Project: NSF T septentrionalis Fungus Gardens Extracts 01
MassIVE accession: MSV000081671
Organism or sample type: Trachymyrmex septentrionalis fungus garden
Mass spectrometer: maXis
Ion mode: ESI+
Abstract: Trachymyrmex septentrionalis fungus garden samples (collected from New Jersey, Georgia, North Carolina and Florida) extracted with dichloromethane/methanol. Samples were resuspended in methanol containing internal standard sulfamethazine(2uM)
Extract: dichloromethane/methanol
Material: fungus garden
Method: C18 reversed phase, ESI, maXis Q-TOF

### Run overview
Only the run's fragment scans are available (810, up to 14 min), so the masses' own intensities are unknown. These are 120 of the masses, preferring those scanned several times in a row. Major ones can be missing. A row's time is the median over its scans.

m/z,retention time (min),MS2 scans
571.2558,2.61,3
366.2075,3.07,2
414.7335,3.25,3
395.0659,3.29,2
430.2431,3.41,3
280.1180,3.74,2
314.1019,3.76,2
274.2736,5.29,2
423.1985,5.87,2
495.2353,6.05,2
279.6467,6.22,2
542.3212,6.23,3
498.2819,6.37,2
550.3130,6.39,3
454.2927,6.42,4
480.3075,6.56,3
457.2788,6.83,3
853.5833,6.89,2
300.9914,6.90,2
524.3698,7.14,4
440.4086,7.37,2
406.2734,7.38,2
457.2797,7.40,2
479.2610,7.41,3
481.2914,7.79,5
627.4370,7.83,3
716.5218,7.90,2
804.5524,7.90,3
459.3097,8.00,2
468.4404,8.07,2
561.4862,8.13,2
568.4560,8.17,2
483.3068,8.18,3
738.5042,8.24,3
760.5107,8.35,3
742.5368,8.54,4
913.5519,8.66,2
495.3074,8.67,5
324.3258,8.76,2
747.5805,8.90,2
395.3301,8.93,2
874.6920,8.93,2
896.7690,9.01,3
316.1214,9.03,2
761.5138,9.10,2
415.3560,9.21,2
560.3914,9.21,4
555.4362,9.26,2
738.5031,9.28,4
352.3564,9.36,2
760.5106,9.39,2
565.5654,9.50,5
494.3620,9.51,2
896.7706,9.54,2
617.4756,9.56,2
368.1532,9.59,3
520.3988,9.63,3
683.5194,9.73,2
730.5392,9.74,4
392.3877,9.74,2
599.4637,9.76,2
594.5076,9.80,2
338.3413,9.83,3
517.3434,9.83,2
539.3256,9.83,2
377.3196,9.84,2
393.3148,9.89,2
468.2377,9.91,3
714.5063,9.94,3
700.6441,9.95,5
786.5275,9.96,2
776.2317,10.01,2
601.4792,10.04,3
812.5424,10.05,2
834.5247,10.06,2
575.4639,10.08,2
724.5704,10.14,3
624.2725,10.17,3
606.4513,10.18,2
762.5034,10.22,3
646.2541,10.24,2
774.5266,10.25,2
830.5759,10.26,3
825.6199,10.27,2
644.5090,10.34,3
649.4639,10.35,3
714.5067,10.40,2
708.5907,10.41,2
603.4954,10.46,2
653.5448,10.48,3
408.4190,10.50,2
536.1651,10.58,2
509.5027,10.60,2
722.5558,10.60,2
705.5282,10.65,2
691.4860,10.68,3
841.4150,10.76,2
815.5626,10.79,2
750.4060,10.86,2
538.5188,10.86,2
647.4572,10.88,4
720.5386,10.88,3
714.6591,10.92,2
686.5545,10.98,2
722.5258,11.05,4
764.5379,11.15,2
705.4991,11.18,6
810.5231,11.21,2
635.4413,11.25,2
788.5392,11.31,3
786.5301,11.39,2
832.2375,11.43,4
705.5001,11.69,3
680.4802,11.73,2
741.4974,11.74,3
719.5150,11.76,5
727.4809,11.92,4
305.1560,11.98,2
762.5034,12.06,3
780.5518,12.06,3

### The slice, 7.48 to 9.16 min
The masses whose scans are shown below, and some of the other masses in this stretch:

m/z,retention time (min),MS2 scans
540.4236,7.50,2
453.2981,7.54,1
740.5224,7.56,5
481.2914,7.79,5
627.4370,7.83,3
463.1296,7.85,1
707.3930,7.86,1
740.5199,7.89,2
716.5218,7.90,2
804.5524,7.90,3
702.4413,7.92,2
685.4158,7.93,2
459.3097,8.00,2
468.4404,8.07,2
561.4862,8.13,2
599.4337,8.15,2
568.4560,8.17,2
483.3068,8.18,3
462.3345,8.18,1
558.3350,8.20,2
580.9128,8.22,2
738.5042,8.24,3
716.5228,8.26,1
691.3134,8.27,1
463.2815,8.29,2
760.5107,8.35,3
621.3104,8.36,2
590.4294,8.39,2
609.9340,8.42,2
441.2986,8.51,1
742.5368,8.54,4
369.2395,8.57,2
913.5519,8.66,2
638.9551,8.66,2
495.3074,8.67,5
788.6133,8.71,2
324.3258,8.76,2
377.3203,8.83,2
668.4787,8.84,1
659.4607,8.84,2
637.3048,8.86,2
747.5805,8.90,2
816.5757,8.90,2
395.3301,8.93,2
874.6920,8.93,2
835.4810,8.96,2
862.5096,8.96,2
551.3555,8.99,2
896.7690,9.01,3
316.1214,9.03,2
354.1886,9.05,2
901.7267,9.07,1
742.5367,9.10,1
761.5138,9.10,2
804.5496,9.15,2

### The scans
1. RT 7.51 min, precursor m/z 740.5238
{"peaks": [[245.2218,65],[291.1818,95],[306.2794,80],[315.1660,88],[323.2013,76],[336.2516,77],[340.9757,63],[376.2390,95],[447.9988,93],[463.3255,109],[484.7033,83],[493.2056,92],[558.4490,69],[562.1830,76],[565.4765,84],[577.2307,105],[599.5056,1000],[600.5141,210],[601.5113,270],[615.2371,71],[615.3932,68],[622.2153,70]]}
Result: [M+H]+ of PE 36:4, C41H74NO8P (rule-based lipid annotation).
Peak assignments: 599.5056 = C39H67O4+ | 336.2516 = C20H34NO3+ | 323.2013 = C22H27O2+ | 306.2794 = C20H36NO+

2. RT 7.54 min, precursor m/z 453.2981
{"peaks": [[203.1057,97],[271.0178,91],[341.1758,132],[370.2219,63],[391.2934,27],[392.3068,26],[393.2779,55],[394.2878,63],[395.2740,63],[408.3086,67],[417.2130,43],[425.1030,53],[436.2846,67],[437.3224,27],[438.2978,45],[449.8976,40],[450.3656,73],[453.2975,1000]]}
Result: Ion formula probably C27H42NaO4+. This ion alone may not settle the call.

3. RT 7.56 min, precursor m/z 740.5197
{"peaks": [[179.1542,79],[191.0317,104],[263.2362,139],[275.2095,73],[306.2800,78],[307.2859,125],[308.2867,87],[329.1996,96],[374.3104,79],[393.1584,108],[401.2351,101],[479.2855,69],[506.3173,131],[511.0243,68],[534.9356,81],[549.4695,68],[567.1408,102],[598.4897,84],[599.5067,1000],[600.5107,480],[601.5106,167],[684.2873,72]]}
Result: Lipid: PE 36:4 (C41H74NO8P, [M+H]+). Sum composition; the individual chains are not resolved.
Peak assignments: 506.3173 = C29H47O5P+• | 401.2351 = C27H31NO2+• | 306.2800 = C20H36NO+ | 263.2362 = C18H31O+ | 191.0317 = C3H12O7P+

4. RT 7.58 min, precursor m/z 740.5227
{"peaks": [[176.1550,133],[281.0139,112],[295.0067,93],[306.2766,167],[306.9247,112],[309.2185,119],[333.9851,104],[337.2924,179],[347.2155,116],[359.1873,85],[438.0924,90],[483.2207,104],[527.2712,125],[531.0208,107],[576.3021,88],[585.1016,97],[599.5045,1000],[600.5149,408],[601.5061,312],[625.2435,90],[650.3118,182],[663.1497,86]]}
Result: Level 3: PE 36:4 | C41H74NO8P | [M+H]+. Sum composition; the individual chains are not resolved.
Peak assignments: 599.5045 = C39H67O4+ | 309.2185 = C15H34O4P+ | 176.1550 = C13H20+•

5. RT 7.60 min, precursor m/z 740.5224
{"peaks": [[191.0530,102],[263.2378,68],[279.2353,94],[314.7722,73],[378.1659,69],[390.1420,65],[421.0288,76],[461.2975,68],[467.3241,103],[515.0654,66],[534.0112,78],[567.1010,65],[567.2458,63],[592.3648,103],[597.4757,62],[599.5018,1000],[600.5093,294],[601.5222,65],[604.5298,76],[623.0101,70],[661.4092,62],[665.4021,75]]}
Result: Fragments are those of a phosphatidylethanolamine. Mass fits PE 36:4, C41H74NO8P, as [M+H]+.
Peak assignments: 604.5298 = C38H70NO4+ | 600.5093 = C35H71NO4P+ | 599.5018 = C39H67O4+ | 378.1659 = C16H29NO7P+ | 263.2378 = C18H31O+

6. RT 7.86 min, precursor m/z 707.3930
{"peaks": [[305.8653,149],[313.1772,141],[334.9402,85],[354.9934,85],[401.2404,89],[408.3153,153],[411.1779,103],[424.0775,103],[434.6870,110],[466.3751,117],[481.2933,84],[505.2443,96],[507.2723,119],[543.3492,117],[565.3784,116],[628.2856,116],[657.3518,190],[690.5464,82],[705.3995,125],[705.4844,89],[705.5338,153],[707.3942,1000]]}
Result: Ion formula probably C36H60NaO12+. A better scan would help confirm this.

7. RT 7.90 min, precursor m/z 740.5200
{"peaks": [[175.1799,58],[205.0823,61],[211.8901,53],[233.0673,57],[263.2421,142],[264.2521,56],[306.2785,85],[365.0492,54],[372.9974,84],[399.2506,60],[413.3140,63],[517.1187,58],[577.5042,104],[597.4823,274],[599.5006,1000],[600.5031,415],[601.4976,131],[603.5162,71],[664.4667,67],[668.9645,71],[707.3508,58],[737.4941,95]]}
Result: Lipid: PE 36:4 (C41H74NO8P, [M+H]+). Sum composition; the individual chains are not resolved.
Peak assignments: 664.4667 = C38H67NO6P+ | 599.5006 = C39H67O4+ | 597.4823 = C32H70O7P+ | 399.2506 = C18H40O7P+ | 306.2785 = C20H36NO+

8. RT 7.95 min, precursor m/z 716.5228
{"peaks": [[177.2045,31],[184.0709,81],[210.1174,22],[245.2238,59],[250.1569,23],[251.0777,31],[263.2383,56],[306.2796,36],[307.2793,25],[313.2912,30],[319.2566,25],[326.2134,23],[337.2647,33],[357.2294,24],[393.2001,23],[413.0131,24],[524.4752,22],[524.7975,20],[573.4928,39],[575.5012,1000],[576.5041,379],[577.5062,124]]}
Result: The ion is C39H75NO8P+. Estimated probability 1.00. Likely class: Glycerophospholipids.
Peak assignments: 575.5012 = C37H67O4+

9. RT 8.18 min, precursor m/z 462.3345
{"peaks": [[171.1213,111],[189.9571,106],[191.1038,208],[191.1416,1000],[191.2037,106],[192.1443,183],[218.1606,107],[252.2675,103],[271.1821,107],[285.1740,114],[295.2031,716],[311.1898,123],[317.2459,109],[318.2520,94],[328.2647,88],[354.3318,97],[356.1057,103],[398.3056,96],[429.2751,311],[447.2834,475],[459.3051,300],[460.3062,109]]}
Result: Ion formula probably C31H44NO2+. A better scan would help confirm this. Some main peaks are unassigned, so the spectrum may be mixed.

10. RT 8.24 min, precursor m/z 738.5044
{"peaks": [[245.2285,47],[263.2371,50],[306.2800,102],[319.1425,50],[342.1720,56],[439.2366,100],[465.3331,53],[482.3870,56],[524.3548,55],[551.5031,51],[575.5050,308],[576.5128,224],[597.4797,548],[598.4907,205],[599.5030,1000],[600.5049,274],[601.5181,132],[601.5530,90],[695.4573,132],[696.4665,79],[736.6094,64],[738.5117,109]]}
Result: Lipid PE 34:2 (C39H74NO8P, [M+Na]+); chains and positions are not fixed. This ion alone may not settle the call. Estimated probability 0.92.
Peak assignments: 738.5117 = precursor | 601.5530 = C38H74NaO3+ | 601.5181 = C37H70NaO4+ | 598.4907 = C33H70NNaO4P+ | 575.5050 = C37H67O4+ | 465.3331 = C24H50O6P+ | 319.1425 = C16H25NaO3P+ | 306.2800 = C20H36NO+ | 263.2371 = C18H31O+

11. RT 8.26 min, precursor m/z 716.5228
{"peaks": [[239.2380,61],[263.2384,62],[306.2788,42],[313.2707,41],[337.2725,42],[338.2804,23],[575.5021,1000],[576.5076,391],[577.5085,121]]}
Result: Elutes with scan 10, and together they fit one molecule, C39H74NO8P, as [M+Na]+ there and [M+H]+ here. Fragments are those of a phosphatidylethanolamine. Mass fits PE 34:2, C39H74NO8P, as [M+H]+. Sum composition; the individual chains are not resolved.
Peak assignments: 575.5021 = C37H67O4+ | 337.2725 = C21H37O3+ | 306.2788 = C20H36NO+

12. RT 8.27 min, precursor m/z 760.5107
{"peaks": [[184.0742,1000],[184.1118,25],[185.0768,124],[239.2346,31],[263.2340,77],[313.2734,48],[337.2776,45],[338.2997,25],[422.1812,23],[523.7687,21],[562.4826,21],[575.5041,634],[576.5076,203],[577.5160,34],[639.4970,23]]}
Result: Fragments are those of a phosphatidylserine. Mass fits PS 34:2, C40H74NO10P, as [M+H]+. Sum composition; the individual chains are not resolved.
Peak assignments: 575.5041 = C37H67O4+ | 313.2734 = C19H37O3+

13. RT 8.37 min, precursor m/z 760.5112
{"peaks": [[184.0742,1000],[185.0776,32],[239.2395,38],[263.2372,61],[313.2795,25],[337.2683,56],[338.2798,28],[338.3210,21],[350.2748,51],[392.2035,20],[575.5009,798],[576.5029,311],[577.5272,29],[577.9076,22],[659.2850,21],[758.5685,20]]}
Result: Level 3: PS 34:2 | C40H74NO10P | [M+H]+. Sum composition; the individual chains are not resolved.
Peak assignments: 575.5009 = C37H67O4+ | 263.2372 = C18H31O+

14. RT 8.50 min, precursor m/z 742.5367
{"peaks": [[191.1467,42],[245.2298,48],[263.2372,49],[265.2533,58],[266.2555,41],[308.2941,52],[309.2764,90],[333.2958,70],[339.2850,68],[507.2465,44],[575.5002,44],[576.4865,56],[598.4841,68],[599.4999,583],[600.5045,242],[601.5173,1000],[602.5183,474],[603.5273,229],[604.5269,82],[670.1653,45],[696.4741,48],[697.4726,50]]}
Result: Level 3: PE 36:3 | C41H76NO8P | [M+H]+. Sum composition; the individual chains are not resolved.
Peak assignments: 601.5173 = C39H69O4+ | 599.4999 = C39H67O4+ | 598.4841 = C38H64NO4+ | 575.5002 = C37H67O4+ | 308.2941 = C20H38NO+ | 265.2533 = C18H33O+ | 263.2372 = C18H31O+

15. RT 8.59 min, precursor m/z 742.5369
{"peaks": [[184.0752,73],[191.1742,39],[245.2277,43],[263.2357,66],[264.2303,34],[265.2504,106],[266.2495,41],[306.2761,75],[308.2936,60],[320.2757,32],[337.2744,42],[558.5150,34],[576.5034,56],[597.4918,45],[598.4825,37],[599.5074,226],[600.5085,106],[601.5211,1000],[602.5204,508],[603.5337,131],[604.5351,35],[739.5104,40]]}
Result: The ion is C41H77NO8P+. Estimated probability 0.99.
Peak assignments: 603.5337 = C39H71O4+ | 601.5211 = C39H69O4+ | 337.2744 = C21H37O3+ | 308.2936 = C20H38NO+ | 263.2357 = C18H31O+ | 184.0752 = C12H10NO+

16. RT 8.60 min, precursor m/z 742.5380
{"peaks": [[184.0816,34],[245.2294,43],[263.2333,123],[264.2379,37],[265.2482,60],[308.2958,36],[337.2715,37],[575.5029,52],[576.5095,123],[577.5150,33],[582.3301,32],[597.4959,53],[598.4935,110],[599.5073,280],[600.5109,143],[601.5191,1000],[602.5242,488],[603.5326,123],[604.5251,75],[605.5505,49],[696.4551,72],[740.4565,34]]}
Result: [M+H]+ of PE 36:3, C41H76NO8P (rule-based lipid annotation). Only the total of carbons and double bonds is known.
Peak assignments: 605.5505 = C39H73O4+ | 603.5326 = C39H71O4+ | 601.5191 = C39H69O4+ | 600.5109 = C35H71NO4P+ | 598.4935 = C35H69NO4P+ | 576.5095 = C33H71NO4P+ | 575.5029 = C37H67O4+

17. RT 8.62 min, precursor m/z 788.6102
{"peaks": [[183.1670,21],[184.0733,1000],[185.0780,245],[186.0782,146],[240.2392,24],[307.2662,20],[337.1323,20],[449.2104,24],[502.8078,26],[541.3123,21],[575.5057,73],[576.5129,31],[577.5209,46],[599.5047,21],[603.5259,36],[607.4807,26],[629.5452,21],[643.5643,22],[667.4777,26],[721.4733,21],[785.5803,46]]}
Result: Ion formula probably C44H85NO8P+. What was isolated is the M+2 isotope of that ion. Estimated probability 0.76.

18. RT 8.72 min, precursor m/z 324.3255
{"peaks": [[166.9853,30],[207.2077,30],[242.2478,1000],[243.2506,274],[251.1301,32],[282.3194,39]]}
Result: Likely formula C21H41NO ([M+H]+, ion C21H42NO+). Estimated probability 0.95.
Peak assignments: 242.2478 = C15H32NO+
Ranked candidates for C21H41NO [M+H]+: 10% CCCCCCCCCCCCCCC(=O)NC1CCCCC1 (in silico) | 90% none of these

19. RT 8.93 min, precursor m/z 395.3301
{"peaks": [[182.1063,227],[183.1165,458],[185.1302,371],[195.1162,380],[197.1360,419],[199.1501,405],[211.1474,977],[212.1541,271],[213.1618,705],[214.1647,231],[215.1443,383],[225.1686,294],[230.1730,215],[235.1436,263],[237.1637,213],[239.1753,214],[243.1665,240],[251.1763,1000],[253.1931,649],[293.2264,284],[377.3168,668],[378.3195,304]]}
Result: Ion formula probably C28H43O+. A better scan would help confirm this. Some main peaks are unassigned, so the spectrum may be mixed.

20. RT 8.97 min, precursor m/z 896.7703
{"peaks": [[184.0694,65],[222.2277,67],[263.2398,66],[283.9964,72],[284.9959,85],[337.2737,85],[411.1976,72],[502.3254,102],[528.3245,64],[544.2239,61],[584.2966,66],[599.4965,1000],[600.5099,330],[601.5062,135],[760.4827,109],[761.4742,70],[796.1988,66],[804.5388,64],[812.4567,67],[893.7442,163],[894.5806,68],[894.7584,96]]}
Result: The ion is C57H102NO6+.

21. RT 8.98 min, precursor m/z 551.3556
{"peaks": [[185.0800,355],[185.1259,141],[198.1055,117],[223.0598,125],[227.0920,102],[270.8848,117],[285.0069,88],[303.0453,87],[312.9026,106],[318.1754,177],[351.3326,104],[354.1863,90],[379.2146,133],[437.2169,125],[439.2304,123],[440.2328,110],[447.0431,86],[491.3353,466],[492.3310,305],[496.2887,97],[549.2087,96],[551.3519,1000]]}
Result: Ion formula probably C29H52NaO8+. A better scan would help confirm this.

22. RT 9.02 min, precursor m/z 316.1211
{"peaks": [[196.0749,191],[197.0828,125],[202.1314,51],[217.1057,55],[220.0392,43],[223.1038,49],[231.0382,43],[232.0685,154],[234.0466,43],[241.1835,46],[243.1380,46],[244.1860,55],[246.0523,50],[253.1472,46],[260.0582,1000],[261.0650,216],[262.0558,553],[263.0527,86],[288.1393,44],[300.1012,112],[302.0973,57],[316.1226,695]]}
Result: Tentatively Bumetrizole, Cc1cc(-n2nc3ccc(Cl)cc3n2)c(O)c(C(C)(C)C)c1 (C17H18ClN3O, [M+H]+). A better scan would help confirm this. Estimated probability 0.58.
Peak assignments: 316.1226 = precursor | 300.1012 = C17H17ClN2O+• | 261.0650 = C13H12ClN3O+• | 260.0582 = C13H11ClN3O+ | 197.0828 = C13H11NO+• | 196.0749 = C13H10NO+
Ranked candidates for C17H18ClN3O [M+H]+: 58% Bumetrizole, Cc1cc(-n2nc3ccc(Cl)cc3n2)c(O)c(C(C)(C)C)c1 | 42% none of these

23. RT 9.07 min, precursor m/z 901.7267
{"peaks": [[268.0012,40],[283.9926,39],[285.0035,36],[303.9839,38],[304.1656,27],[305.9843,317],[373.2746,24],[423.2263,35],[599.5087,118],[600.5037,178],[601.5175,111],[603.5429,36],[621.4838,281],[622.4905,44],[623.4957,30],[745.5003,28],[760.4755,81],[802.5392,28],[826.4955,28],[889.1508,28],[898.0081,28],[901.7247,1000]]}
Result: The ion is C57H98NaO6+. This ion alone may not settle the call.

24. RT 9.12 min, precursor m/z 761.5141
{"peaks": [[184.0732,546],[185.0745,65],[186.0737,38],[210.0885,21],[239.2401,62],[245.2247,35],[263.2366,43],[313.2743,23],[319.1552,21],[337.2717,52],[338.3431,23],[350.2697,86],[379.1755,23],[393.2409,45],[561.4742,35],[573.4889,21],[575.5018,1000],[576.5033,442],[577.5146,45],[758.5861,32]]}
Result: Lipid PS 34:2 (C40H74NO10P, [M+H]+); chains and positions are not fixed. What was isolated is the M+1 isotope of that ion. Estimated probability 0.91.

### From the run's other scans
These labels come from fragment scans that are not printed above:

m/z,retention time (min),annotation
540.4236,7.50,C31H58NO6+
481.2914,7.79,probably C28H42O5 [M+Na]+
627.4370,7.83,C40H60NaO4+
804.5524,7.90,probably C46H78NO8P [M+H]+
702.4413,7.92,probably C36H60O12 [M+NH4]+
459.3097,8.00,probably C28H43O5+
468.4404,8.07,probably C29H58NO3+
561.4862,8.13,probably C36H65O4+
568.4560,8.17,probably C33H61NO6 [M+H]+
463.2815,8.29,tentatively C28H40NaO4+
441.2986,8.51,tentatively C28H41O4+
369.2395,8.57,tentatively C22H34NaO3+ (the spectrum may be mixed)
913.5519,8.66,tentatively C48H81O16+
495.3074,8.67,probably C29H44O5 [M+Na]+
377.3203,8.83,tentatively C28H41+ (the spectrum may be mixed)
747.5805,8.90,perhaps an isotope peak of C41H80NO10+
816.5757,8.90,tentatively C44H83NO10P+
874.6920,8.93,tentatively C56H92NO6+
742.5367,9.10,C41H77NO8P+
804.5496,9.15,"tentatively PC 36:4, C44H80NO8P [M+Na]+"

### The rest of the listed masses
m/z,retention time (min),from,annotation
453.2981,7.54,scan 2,tentatively C27H42NaO4+
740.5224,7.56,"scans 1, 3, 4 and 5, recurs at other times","PE 36:4, C41H74NO8P [M+H]+ (perhaps background, or a peak's tail)"
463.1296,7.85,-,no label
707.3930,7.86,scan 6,tentatively C36H60NaO12+
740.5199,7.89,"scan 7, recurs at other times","PE 36:4, C41H74NO8P [M+H]+ (perhaps background, or a peak's tail)"
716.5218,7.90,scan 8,C39H75NO8P+
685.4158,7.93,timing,probably [M+H]+ of the molecule that gives 702.4413 (C36H60O12)
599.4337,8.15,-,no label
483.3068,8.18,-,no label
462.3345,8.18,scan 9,tentatively C31H44NO2+ (the spectrum may be mixed)
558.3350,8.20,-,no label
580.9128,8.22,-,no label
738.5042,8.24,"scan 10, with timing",probably [M+Na]+ of the molecule that gives 716.5228 (PE 34:2)
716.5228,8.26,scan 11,"PE 34:2, C39H74NO8P [M+H]+"
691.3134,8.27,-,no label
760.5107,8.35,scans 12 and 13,"PS 34:2, C40H74NO10P [M+H]+"
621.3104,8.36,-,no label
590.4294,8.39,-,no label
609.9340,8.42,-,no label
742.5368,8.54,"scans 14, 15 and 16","PE 36:3, C41H76NO8P [M+H]+"
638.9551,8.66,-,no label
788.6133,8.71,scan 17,perhaps an isotope peak of C44H85NO8P+
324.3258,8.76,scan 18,probably C21H41NO [M+H]+
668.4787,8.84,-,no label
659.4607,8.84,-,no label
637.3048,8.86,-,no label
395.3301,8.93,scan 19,tentatively C28H43O+ (the spectrum may be mixed)
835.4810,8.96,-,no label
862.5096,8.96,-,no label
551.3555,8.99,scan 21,tentatively C29H52NaO8+
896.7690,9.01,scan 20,probably C57H102NO6+
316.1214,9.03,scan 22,"tentatively Bumetrizole, C17H18ClN3O [M+H]+, usually a lab contaminant"
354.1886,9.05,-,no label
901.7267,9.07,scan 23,probably C57H98NaO6+
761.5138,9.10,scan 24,perhaps an isotope peak of C40H75NO10P+

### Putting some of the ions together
- At 7.92 min, 2 masses probably come from one molecule, C36H60O12: 702.4413 [M+NH4]+ and 685.4158 [M+H]+.
- At 8.26 min, 2 masses probably come from one molecule, PE 34:2 (C39H74NO8P): 716.5228 [M+H]+ and 738.5042 [M+Na]+.